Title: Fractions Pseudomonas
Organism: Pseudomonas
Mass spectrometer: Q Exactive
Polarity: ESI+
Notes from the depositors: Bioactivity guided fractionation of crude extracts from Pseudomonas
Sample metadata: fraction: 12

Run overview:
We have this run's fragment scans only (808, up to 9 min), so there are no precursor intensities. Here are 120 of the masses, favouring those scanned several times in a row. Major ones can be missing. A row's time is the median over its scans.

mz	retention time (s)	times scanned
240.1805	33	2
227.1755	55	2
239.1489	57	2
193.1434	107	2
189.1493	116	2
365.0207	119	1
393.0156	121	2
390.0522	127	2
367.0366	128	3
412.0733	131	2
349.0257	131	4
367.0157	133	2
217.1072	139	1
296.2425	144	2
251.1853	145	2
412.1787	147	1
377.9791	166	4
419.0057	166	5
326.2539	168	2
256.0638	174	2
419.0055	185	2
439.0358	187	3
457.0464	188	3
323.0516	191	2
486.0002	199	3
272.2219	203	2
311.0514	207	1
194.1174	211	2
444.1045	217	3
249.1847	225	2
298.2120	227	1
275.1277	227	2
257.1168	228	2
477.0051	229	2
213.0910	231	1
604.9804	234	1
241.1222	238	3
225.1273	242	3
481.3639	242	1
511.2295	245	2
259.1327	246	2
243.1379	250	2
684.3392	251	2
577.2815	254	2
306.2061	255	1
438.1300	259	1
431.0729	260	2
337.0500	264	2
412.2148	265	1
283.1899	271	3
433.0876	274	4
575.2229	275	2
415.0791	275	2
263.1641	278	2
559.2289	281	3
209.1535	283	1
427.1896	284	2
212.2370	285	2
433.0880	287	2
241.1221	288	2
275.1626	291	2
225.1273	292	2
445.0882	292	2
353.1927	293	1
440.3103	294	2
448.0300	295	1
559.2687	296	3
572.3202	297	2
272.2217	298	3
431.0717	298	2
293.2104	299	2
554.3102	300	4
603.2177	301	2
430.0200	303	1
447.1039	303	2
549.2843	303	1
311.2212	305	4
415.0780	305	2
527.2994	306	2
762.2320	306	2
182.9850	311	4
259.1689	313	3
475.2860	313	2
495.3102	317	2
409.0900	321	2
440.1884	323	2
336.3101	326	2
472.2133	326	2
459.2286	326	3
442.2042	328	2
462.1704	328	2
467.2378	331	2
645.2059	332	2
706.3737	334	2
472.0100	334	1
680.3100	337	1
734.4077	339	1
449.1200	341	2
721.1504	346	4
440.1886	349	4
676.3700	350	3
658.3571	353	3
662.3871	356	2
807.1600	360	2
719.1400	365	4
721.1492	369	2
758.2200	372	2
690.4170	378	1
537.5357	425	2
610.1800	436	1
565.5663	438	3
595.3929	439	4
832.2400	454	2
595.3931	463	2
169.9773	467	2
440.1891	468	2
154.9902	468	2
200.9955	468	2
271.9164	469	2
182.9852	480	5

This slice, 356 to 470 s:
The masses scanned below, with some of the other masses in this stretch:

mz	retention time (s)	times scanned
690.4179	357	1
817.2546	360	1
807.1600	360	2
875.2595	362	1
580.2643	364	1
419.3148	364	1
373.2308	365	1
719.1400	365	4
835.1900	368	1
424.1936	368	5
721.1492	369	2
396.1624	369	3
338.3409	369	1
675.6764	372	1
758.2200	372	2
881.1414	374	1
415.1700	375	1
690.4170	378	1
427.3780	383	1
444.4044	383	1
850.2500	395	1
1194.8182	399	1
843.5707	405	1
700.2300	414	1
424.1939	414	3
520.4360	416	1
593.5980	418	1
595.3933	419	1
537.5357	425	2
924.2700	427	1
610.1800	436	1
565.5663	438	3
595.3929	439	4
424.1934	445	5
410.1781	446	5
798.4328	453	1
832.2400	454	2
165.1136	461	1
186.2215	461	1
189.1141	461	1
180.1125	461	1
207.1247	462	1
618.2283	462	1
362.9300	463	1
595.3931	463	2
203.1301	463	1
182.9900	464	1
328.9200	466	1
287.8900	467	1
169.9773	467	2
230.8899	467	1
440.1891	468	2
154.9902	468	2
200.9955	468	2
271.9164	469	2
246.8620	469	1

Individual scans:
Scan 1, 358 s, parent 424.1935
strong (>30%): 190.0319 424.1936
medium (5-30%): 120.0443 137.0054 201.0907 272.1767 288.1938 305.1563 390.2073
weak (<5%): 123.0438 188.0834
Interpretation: Formula candidates: C25H30NO3S+ 0.56. If right, neutral C25H29NO3S, [M+H]+. Under C25H30NO3S+: assigned product ions: 390.2073 C25H28NO3+, 305.1563 C18H25O2S+, 201.0907 C13H13O2+, 190.0319 C10H8NOS+, 137.0054 C7H5OS+, 123.0438 C7H7O2+, 120.0443 C7H6NO+.

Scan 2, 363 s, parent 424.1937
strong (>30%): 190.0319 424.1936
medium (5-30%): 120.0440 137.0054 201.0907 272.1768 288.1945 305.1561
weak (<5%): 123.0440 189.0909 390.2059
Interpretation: Formula candidates: C25H30NO3S+ 0.85. If right, neutral C25H29NO3S, [M+H]+. Under C25H30NO3S+: assigned product ions: 390.2059 C25H28NO3+, 305.1561 C18H25O2S+, 288.1945 C18H26NO2+, 201.0907 C13H13O2+, 190.0319 C10H8NOS+, 189.0909 C12H13O2+, 137.0054 C7H5OS+, 123.0440 C7H7O2+, 120.0440 C7H6NO+. Neutral losses: H2S to 390.2059.

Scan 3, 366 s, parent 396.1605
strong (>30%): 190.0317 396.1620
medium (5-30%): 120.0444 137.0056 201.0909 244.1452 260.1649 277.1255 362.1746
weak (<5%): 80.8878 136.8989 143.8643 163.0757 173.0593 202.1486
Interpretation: Best ion formula, uncertain: C23H26NO3S+.
Assigned peaks:
120.0444 C7H6NO+
137.0056 C7H5OS+
163.0757 C10H11O2+
173.0593 C11H9O2+
190.0317 C10H8NOS+
201.0909 C13H13O2+
244.1452 C16H20O2+•
260.1649 C16H22NO2+
277.1255 C16H21O2S+
362.1746 C23H24NO3+
396.1620 precursor

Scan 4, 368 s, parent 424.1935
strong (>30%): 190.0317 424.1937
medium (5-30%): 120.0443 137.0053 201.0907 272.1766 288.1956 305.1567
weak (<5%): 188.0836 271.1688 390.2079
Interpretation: Formula candidates: C25H30NO3S+ 0.87. Under C25H30NO3S+: assigned product ions: 390.2079 C25H28NO3+, 305.1567 C18H25O2S+, 288.1956 C18H26NO2+, 271.1688 C18H23O2+, 201.0907 C13H13O2+, 190.0317 C10H8NOS+, 137.0053 C7H5OS+, 120.0443 C7H6NO+.

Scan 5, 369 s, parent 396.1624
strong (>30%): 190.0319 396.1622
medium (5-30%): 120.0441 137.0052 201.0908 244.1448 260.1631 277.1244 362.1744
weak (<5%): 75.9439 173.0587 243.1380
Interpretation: Best ion formula, uncertain: C23H26NO3S+.
Assigned peaks:
120.0441 C7H6NO+
137.0052 C7H5OS+
173.0587 C11H9O2+
190.0319 C10H8NOS+
201.0908 C13H13O2+
243.1380 C16H19O2+
244.1448 C16H20O2+•
260.1631 C16H22NO2+
277.1244 C16H21O2S+
362.1744 C23H24NO3+
396.1622 precursor

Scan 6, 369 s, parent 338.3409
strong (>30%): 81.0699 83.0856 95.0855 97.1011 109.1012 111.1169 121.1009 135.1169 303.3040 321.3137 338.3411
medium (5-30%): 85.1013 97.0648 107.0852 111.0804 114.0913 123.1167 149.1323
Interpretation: The ion is C22H44NO+. Possibly formed in the source.
Assigned peaks:
81.0699 C6H9+
83.0856 C6H11+
85.1013 C6H13+
95.0855 C7H11+
97.0648 C6H9O+
97.1011 C7H13+
107.0852 C8H11+
109.1012 C8H13+
111.0804 C7H11O+
111.1169 C8H15+
114.0913 C6H12NO+
121.1009 C9H13+
123.1167 C9H15+
135.1169 C10H15+
149.1323 C11H17+
303.3040 C22H39+
321.3137 C22H41O+
338.3411 precursor

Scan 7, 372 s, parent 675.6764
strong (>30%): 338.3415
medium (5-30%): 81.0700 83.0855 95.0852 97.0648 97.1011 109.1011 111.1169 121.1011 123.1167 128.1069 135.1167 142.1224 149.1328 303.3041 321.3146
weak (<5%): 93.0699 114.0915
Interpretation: The ion is C44H87N2O2+.
Assigned peaks:
81.0700 C6H9+
83.0855 C6H11+
93.0699 C7H9+
95.0852 C7H11+
97.0648 C6H9O+
97.1011 C7H13+
109.1011 C8H13+
111.1169 C8H15+
114.0915 C6H12NO+
121.1011 C9H13+
123.1167 C9H15+
128.1069 C7H14NO+
135.1167 C10H15+
142.1224 C8H16NO+
149.1328 C11H17+
303.3041 C22H39+
321.3146 C22H41O+
338.3415 C22H44NO+

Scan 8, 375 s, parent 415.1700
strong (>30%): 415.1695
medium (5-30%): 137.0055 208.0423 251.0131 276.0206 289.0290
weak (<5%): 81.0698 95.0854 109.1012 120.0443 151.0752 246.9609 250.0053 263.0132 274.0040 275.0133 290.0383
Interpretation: Formula candidates: C22H27N2O4S+ 0.11. Small ions: 109.1012 C8H13+, 95.0854 C7H11+, 81.0698 C6H9+.

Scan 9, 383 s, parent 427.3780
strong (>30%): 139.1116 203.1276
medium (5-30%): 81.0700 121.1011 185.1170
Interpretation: Likely formula C26H50O4 ([M+H]+, ion C26H51O4+).
Assigned peaks:
81.0700 C6H9+
121.1011 C9H13+
139.1116 C9H15O+
185.1170 C10H17O3+
203.1276 C10H19O4+
Possible structures for C26H50O4 [M+H]+ (probability):
bis (2ethylhexyl) sebacate, CCCCC(CC)COC(=O)CCCCCCCCC(=O)OCC(CC)CCCC (23%)
Dioctyl sebacate, CCCCCCCCOC(=O)CCCCCCCCC(=O)OCCCCCCCC (9%)
10-O-(2-ethylhexyl) 1-O-octyl decanedioate, CCCCCCCCOC(=O)CCCCCCCCC(=O)OCC(CC)CCCC (5%)
bis(6-methylheptyl) decanedioate, CC(C)CCCCCOC(=O)CCCCCCCCC(=O)OCCCCCC(C)C (4%)
something else (59%)

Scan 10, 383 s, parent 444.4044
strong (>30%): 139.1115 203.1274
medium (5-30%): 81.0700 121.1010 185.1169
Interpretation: Comes out with scan 9, and together they fit one molecule, C26H50O4, as [M+H]+ there and [M+NH4]+ here. The ion is then C26H54NO4+.
Assigned peaks:
81.0700 C6H9+
121.1010 C9H13+
139.1115 C9H15O+
185.1169 C10H17O3+
203.1274 C10H19O4+

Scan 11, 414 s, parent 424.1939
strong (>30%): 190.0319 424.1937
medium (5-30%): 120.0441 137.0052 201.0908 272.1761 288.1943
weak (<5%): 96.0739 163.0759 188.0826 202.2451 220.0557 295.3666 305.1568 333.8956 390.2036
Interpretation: Formula candidates: C25H30NO3S+ 0.87. Under C25H30NO3S+: peaks explained: 305.1568 C18H25O2S+, 288.1943 C18H26NO2+, 201.0908 C13H13O2+, 190.0319 C10H8NOS+, 163.0759 C10H11O2+, 137.0052 C7H5OS+, 120.0441 C7H6NO+.

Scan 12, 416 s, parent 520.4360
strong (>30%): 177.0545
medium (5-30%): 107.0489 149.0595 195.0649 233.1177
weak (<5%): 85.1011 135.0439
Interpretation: Likely formula C32H54O4 ([M+NH4]+, ion C32H58NO4+).
Assigned peaks:
85.1011 C6H13+
107.0489 C7H7O+
135.0439 C8H7O2+
149.0595 C9H9O2+
177.0545 C10H9O3+
195.0649 C10H11O4+
233.1177 C14H17O3+

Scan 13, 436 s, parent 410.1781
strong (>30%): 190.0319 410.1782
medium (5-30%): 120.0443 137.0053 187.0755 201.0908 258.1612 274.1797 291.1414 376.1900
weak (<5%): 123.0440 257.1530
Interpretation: Likely formula C24H27NO3S ([M+H]+, ion C24H28NO3S+).
Assigned peaks:
120.0443 C7H6NO+
123.0440 C7H7O2+
137.0053 C7H5OS+
187.0755 C12H11O2+
190.0319 C10H8NOS+
201.0908 C13H13O2+
257.1530 C17H21O2+
258.1612 C17H22O2+•
274.1797 C17H24NO2+
291.1414 C17H23O2S+
376.1900 C24H26NO3+
410.1782 precursor

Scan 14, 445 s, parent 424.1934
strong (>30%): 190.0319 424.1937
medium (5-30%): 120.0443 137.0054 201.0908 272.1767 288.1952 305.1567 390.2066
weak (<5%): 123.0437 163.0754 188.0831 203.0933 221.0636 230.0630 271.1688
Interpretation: Formula candidates: C25H30NO3S+ 0.79. If right, neutral C25H29NO3S, [M+H]+. Under C25H30NO3S+: assigned product ions: 390.2066 C25H28NO3+, 305.1567 C18H25O2S+, 288.1952 C18H26NO2+, 271.1688 C18H23O2+, 230.0630 C13H12NOS+, 221.0636 C12H13O2S+, 201.0908 C13H13O2+, 190.0319 C10H8NOS+, 163.0754 C10H11O2+, 137.0054 C7H5OS+, 123.0437 C7H7O2+, 120.0443 C7H6NO+. Neutral losses: H2S to 390.2066.

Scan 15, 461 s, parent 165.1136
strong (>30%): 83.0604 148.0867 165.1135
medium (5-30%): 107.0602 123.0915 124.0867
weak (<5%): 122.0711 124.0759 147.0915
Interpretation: The ion is C8H13N4+.
Assigned peaks:
83.0604 C4H7N2+
107.0602 C6H7N2+
122.0711 C6H8N3+
123.0915 C7H11N2+
124.0867 C6H10N3+
148.0867 C8H10N3+
165.1135 precursor

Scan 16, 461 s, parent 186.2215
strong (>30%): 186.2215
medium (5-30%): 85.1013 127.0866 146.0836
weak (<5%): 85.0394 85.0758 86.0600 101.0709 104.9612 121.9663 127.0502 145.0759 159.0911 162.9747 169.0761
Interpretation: The ion is C12H28N+.
Assigned peaks:
85.1013 C6H13+
186.2215 precursor

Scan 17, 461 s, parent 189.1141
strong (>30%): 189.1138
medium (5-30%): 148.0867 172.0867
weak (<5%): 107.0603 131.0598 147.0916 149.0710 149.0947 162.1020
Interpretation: The ion is C10H13N4+.
Assigned peaks:
107.0603 C6H7N2+
131.0598 C8H7N2+
147.0916 C9H11N2+
148.0867 C8H10N3+
162.1020 C9H12N3+
172.0867 C10H10N3+
189.1138 precursor

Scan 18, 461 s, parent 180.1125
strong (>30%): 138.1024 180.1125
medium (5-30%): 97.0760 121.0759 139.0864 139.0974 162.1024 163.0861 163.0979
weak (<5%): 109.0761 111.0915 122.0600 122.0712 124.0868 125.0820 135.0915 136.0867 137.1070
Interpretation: Likely formula C9H13N3O ([M+H]+, ion C9H14N3O+).
Assigned peaks:
97.0760 C5H9N2+
109.0761 C6H9N2+
111.0915 C6H11N2+
121.0759 C7H9N2+
122.0600 C7H8NO+
122.0712 C6H8N3+
124.0868 C6H10N3+
135.0915 C8H11N2+
136.0867 C7H10N3+
137.1070 C8H13N2+
138.1024 C7H12N3+
139.0864 C7H11N2O+
162.1024 C9H12N3+
163.0861 C9H11N2O+
180.1125 precursor

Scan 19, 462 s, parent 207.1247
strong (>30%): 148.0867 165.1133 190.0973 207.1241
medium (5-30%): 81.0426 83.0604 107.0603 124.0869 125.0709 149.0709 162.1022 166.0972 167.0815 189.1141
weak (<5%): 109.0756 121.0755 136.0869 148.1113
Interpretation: The ion is C10H15N4O+.
Assigned peaks:
83.0604 C4H7N2+
107.0603 C6H7N2+
109.0756 C6H9N2+
121.0755 C7H9N2+
124.0869 C6H10N3+
125.0709 C6H9N2O+
136.0869 C7H10N3+
148.0867 C8H10N3+
149.0709 C8H9N2O+
162.1022 C9H12N3+
165.1133 C8H13N4+
166.0972 C8H12N3O+
189.1141 C10H13N4+
190.0973 C10H12N3O+
207.1241 precursor

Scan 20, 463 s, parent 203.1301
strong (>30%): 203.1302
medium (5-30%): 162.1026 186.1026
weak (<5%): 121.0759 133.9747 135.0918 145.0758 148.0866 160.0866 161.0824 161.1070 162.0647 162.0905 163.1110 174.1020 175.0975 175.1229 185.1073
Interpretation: Best ion formula, uncertain: C11H15N4+.
Assigned peaks:
121.0759 C7H9N2+
135.0918 C8H11N2+
145.0758 C9H9N2+
148.0866 C8H10N3+
160.0866 C9H10N3+
161.0824 C8H9N4+
161.1070 C10H13N2+
162.0905 C8H10N4+•
162.1026 C9H12N3+
163.1110 C9H13N3+•
174.1020 C10H12N3+
175.0975 C9H11N4+
186.1026 C11H12N3+
203.1302 precursor

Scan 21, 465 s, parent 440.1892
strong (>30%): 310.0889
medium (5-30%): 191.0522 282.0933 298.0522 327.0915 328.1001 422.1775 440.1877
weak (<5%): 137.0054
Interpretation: Best ion formula, uncertain: C25H30NO4S+.
Assigned peaks:
137.0054 C7H5OS+
191.0522 C11H11OS+
282.0933 C17H16NOS+
298.0522 C16H12NO3S+
310.0889 C18H16NO2S+
328.1001 C18H18NO3S+
422.1775 C25H28NO3S+
440.1877 precursor

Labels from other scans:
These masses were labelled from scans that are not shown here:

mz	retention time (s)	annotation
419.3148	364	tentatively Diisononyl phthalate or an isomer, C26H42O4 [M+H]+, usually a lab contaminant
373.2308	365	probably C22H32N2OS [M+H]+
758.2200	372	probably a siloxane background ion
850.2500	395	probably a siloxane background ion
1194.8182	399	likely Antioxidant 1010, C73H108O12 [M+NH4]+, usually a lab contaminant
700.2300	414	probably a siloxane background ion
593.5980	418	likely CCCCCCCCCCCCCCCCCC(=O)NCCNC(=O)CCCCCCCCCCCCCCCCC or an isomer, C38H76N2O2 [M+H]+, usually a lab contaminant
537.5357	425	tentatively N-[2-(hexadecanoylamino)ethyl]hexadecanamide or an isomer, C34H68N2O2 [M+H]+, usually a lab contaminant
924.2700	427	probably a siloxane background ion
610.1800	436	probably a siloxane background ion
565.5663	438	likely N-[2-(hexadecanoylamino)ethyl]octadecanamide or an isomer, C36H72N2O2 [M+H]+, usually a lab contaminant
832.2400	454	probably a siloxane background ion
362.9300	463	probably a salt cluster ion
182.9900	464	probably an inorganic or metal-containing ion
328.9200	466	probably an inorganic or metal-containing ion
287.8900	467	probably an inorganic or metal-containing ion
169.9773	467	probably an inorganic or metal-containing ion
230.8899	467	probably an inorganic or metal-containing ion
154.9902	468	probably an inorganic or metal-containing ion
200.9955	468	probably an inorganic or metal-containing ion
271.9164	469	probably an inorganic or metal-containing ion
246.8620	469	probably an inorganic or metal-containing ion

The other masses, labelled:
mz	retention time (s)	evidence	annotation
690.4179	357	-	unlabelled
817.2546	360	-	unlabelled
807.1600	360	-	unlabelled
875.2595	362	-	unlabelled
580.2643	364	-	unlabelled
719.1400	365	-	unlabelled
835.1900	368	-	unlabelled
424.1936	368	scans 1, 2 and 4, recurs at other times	unlabelled (perhaps background, or a peak's tail)
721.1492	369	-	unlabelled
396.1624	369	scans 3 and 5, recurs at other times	tentatively C23H26NO3S+ (perhaps background, or a peak's tail)
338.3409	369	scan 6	C22H44NO+
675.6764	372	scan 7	C44H87N2O2+
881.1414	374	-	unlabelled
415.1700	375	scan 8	unlabelled
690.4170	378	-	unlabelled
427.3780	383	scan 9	probably C26H50O4 [M+H]+
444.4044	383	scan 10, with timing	probably [M+NH4]+ of the molecule that gives 427.3780 (C26H50O4)
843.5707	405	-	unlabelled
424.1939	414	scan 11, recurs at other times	unlabelled (perhaps background, or a peak's tail)
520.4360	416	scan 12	probably C32H54O4 [M+NH4]+
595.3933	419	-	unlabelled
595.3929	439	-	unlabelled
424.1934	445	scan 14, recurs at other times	unlabelled (perhaps background, or a peak's tail)
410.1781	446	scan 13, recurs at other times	probably C24H27NO3S [M+H]+ (perhaps background, or a peak's tail)
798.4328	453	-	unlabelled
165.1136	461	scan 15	C8H13N4+
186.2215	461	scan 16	C12H28N+
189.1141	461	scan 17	C10H13N4+
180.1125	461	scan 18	probably C9H13N3O [M+H]+
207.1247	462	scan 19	C10H15N4O+
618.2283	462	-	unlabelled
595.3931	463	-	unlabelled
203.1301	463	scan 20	tentatively C11H15N4+
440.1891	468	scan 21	tentatively C25H30NO4S+

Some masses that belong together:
- At 383 s, 2 masses probably come from one molecule, C26H50O4: 427.3780 [M+H]+ and 444.4044 [M+NH4]+.